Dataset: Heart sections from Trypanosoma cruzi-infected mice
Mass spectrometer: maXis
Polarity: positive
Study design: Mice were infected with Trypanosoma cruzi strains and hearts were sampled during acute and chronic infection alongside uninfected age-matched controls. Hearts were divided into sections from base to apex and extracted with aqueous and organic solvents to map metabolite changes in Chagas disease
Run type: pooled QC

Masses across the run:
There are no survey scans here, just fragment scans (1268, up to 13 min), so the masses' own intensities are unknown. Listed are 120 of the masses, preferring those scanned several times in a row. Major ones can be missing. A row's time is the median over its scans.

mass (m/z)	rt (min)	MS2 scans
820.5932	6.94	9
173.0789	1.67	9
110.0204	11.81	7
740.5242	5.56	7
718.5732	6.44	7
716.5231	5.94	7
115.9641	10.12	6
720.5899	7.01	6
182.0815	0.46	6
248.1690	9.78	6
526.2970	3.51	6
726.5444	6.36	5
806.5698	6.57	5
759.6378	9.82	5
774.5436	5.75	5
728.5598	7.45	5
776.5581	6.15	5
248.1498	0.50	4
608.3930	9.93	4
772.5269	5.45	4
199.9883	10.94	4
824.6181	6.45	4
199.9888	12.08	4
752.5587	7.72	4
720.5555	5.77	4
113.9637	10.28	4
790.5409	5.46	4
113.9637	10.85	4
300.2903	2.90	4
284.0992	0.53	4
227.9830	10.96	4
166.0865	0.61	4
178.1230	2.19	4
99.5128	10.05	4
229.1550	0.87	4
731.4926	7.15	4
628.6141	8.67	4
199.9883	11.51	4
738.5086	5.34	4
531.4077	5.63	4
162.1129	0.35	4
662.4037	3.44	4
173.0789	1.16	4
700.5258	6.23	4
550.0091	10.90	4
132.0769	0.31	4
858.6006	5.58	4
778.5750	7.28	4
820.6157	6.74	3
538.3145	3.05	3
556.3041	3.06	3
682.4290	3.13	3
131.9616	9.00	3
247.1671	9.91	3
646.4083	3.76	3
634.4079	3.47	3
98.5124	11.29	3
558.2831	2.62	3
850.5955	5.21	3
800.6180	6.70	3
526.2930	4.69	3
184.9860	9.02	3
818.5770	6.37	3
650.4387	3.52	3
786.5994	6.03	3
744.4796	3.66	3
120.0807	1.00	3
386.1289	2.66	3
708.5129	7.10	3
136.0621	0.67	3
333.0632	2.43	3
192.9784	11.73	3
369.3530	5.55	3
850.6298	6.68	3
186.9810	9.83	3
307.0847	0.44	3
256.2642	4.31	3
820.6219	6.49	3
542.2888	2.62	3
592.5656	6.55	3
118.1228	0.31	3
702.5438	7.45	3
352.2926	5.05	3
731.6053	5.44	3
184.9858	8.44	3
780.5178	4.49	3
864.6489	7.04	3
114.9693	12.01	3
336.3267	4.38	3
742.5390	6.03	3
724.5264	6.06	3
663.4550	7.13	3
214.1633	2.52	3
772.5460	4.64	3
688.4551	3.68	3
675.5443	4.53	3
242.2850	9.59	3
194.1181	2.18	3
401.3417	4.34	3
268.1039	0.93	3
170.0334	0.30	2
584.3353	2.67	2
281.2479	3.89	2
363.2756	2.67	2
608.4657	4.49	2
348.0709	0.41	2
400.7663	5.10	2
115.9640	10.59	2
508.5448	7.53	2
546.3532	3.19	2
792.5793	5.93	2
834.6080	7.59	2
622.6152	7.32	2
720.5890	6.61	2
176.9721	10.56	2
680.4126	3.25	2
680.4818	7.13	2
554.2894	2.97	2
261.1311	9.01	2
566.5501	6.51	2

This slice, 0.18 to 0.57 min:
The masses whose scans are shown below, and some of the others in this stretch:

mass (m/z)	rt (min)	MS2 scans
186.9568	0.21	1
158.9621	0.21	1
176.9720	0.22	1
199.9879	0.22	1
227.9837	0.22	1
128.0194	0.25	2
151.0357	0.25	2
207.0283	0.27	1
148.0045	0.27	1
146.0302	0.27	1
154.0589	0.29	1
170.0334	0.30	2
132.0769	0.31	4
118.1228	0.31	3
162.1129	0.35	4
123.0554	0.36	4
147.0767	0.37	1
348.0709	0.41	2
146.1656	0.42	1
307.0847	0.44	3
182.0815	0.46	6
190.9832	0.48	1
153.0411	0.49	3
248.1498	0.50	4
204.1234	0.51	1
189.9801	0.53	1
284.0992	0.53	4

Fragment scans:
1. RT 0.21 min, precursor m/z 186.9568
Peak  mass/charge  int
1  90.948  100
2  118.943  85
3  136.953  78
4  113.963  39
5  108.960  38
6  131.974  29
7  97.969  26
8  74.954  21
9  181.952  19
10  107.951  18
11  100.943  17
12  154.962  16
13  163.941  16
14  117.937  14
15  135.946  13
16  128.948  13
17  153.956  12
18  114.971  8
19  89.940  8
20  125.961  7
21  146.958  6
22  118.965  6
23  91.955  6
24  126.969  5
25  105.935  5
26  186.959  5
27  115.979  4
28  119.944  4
Reads as inorganic or metal-containing ion. Confidence 0.80.

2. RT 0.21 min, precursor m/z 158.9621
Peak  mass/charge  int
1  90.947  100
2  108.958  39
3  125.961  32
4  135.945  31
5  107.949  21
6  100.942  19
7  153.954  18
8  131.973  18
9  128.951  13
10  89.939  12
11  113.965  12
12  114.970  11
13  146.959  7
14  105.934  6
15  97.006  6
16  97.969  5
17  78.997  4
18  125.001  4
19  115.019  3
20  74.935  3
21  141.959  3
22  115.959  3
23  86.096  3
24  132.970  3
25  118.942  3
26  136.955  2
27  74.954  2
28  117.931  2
Reads as salt cluster ion. Confidence 0.80.

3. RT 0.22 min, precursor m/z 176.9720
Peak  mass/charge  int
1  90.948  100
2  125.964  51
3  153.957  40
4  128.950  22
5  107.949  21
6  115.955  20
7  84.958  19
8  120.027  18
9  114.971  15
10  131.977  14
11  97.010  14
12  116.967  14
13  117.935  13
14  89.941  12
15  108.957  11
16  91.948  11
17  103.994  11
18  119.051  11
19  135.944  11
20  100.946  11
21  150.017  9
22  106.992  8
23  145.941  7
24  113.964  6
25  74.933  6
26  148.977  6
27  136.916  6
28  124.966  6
Best ion formula, uncertain: CH7O6P2+. Much of the strong signal is not assigned to this ion.

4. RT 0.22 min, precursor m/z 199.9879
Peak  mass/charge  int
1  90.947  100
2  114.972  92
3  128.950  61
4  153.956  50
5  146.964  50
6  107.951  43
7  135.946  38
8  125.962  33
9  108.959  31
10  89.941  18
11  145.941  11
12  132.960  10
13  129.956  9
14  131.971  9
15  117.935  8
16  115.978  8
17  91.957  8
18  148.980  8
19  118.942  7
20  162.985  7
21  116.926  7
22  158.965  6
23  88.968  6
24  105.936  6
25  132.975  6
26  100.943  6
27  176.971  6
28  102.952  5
Reads as inorganic or metal-containing ion. Confidence 0.80.

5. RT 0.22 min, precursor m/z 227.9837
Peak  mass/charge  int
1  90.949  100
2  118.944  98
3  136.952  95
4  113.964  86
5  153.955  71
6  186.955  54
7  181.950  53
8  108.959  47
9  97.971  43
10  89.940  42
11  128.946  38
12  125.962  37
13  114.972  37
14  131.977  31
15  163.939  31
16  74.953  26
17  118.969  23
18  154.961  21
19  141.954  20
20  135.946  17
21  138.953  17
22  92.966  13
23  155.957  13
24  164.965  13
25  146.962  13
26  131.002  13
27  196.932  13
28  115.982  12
Reads as inorganic or metal-containing ion. Confidence 0.80.

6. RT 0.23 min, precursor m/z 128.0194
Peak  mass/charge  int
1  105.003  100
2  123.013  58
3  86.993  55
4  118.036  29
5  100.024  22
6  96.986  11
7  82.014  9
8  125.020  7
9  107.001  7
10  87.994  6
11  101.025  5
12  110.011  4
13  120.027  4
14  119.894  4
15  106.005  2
Likely magnesium adduct ion: MgC3H6NO3+. Confidence 0.73.

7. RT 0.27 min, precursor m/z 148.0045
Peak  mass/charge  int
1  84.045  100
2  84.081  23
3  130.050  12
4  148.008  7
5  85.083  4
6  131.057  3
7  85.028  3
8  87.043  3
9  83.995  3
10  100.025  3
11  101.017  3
Best ion formula, uncertain: C2H7NNaO3S+. The call may need more than this one scan. Much of the strong signal is not assigned to this ion.

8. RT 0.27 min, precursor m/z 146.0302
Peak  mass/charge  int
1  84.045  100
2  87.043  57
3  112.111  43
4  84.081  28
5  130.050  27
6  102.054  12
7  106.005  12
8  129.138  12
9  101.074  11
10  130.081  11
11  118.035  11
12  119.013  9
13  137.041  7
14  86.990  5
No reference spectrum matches. No formula scored well. Precursor loses CO to 118.035.

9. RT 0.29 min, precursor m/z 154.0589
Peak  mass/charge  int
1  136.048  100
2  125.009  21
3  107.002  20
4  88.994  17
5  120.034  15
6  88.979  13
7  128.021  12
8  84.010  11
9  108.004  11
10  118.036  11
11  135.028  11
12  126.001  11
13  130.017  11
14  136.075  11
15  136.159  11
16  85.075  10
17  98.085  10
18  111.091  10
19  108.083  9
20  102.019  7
Composition C4H9N3NaO2+; not identified further. Another ion of the same compound would help confirm this. Much of the strong signal is not assigned to this ion.

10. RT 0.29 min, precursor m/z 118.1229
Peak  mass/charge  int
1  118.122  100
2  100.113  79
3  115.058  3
C6H16NO+; most likely C6H15NO as [M+H]+. No structure assigned. A better scan would help confirm this. Confidence 0.92.
Candidates for C6H15NO [M+H]+, with the chance of each: N,N-Diethylethanolamine, CCN(CC)CCO 0.31 | 1-(dimethylamino)-2-methylpropan-1-ol, CC(C)C(O)N(C)C 0.03 | not listed 0.66
Peak formulas, by exact mass: 118.122 C6H16NO+ precursor | 100.113 C6H14N+ (H2O lost)

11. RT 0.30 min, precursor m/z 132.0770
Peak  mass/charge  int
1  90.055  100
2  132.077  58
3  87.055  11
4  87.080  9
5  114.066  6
[M+H]+ of C4H9N3O2, probably Creatine, CN(CC(=O)O)C(=N)N. Confidence 0.86. Likely class: Carboxylic acids and derivatives.
Candidates for C4H9N3O2 [M+H]+, with the chance of each: Creatine, CN(CC(=O)O)C(=N)N 0.86 | not listed 0.14
Peak formulas, by exact mass: 132.077 C4H10N3O2+ precursor | 114.066 C4H8N3O+ (H2O lost) | 90.055 C3H8NO2+ (CH2N2 lost) | 87.055 C3H7N2O+ (CH3NO lost)

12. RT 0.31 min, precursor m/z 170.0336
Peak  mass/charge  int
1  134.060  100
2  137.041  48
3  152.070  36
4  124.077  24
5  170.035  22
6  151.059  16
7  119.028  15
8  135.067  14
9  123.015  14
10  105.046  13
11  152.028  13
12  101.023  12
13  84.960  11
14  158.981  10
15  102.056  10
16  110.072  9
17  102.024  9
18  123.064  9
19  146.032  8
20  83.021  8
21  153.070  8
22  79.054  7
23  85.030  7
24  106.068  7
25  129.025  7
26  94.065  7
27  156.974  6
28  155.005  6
Elutes with scan 11, and together they fit one molecule, C4H9N3O2, as [M+H]+ there and [M+K]+ here. Going by this scan only: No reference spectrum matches. No formula scored well.

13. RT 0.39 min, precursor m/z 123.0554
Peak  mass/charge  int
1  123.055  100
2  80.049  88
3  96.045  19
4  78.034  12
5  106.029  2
Likely Nicotinamide, NC(=O)c1cccnc1 or a close isomer (C6H6N2O, [M+H]+). Confidence 0.73. Likely class: Pyridines and derivatives.
Candidates for C6H6N2O [M+H]+, with the chance of each: Nicotinamide, NC(=O)c1cccnc1 0.46 | not listed 0.54
Peak formulas, by exact mass: 123.055 C6H7N2O+ precursor | 96.045 C5H6NO+ (HCN lost) | 80.049 C5H6N+ (HNCO lost) | 78.034 C5H4N+ (CH3NO lost)

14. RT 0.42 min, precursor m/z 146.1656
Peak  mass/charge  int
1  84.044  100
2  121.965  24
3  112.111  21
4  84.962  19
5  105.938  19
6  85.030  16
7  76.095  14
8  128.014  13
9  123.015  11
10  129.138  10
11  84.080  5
C7H20N3+; most likely C7H19N3 as [M+H]+. No structure assigned. Much of the strong signal is not assigned to this ion.

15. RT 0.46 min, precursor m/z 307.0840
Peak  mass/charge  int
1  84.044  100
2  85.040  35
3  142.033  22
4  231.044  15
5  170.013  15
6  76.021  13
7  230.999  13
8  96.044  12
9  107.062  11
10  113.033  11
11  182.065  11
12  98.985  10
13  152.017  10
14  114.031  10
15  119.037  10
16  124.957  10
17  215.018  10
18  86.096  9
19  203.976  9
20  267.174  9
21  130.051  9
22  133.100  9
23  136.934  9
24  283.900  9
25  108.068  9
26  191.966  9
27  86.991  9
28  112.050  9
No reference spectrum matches. No formula scored well. Small ions: 112.050 C4H6N3O+, 86.096 C5H12N+, 85.040 C3H5N2O+.

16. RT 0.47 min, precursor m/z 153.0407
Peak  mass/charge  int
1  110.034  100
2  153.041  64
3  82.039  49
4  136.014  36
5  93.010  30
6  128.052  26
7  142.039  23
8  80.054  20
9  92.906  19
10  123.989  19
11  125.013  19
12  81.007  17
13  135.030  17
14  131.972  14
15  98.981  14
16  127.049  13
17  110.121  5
C5H5N4O2+; most likely C5H4N4O2 as [M+H]+. No structure assigned.

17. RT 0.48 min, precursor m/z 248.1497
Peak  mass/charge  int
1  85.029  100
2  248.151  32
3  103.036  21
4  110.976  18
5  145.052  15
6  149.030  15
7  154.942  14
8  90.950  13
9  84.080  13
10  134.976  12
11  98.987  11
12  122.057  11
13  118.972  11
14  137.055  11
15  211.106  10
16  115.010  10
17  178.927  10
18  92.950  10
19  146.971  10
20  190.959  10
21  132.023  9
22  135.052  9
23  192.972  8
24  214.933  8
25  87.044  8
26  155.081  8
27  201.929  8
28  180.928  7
Best ion formula, uncertain: C11H22NO5+.

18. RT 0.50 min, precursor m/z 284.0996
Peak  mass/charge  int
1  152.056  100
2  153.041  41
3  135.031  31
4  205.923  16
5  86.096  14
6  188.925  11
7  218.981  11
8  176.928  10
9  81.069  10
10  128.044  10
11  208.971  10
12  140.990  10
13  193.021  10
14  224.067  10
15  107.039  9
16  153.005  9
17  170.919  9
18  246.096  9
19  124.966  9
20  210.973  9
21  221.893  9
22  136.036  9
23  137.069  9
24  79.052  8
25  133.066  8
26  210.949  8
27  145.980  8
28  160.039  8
C10H14N5O5+; most likely C10H13N5O5 as [M+H]+. No structure assigned. Confidence 0.77. Likely class: Purine nucleosides.
Peak formulas, by exact mass: 224.067 C9H10N3O4+ (CH4N2O lost) | 153.041 C5H5N4O2+ | 81.069 C6H9+

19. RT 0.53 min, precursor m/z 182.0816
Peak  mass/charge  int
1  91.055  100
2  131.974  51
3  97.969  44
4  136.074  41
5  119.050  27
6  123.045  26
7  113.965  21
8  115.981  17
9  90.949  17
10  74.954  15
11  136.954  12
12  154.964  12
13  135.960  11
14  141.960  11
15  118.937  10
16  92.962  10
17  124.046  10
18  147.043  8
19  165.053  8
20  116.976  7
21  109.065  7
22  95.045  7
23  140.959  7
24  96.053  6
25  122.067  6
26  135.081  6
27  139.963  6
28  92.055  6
Composition C9H12NO3+; not identified further. Much of the strong signal is not assigned to this ion.

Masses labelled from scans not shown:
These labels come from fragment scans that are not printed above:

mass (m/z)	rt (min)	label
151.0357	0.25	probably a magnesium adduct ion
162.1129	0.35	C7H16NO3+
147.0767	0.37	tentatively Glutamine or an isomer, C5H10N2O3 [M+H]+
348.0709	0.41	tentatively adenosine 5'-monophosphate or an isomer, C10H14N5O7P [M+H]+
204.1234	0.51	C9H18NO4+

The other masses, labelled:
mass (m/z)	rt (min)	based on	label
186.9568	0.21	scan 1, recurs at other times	probably an inorganic or metal-containing ion (perhaps background, or a peak's tail)
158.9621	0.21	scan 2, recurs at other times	probably a salt cluster ion (perhaps background, or a peak's tail)
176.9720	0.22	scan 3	tentatively CH7O6P2+ (the spectrum may be mixed)
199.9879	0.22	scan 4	probably an inorganic or metal-containing ion
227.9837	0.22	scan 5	probably an inorganic or metal-containing ion
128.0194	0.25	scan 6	probably a magnesium adduct ion
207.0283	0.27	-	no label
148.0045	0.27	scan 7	tentatively C2H7NNaO3S+ (the spectrum may be mixed)
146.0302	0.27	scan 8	no label
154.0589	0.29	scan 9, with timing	probably [M+Na]+ of the molecule that gives 132.0769 (likely Creatine)
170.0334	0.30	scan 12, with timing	probably [M+K]+ of the molecule that gives 132.0769 (likely Creatine)
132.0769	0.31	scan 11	likely Creatine, C4H9N3O2 [M+H]+
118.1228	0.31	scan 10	probably C6H15NO [M+H]+
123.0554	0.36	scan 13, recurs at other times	likely Nicotinamide or an isomer, C6H6N2O [M+H]+ (perhaps background, or a peak's tail)
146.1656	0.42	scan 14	probably C7H19N3 [M+H]+ (the spectrum may be mixed)
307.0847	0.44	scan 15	no label
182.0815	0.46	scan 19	probably C9H12NO3+ (the spectrum may be mixed)
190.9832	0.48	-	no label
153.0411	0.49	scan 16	probably C5H4N4O2 [M+H]+
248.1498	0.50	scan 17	tentatively C11H22NO5+
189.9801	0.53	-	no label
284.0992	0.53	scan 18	probably C10H13N5O5 [M+H]+

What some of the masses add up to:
- At 0.31 min, 3 masses probably come from one molecule, likely Creatine (C4H9N3O2): 132.0769 [M+H]+, 154.0589 [M+Na]+ and 170.0334 [M+K]+.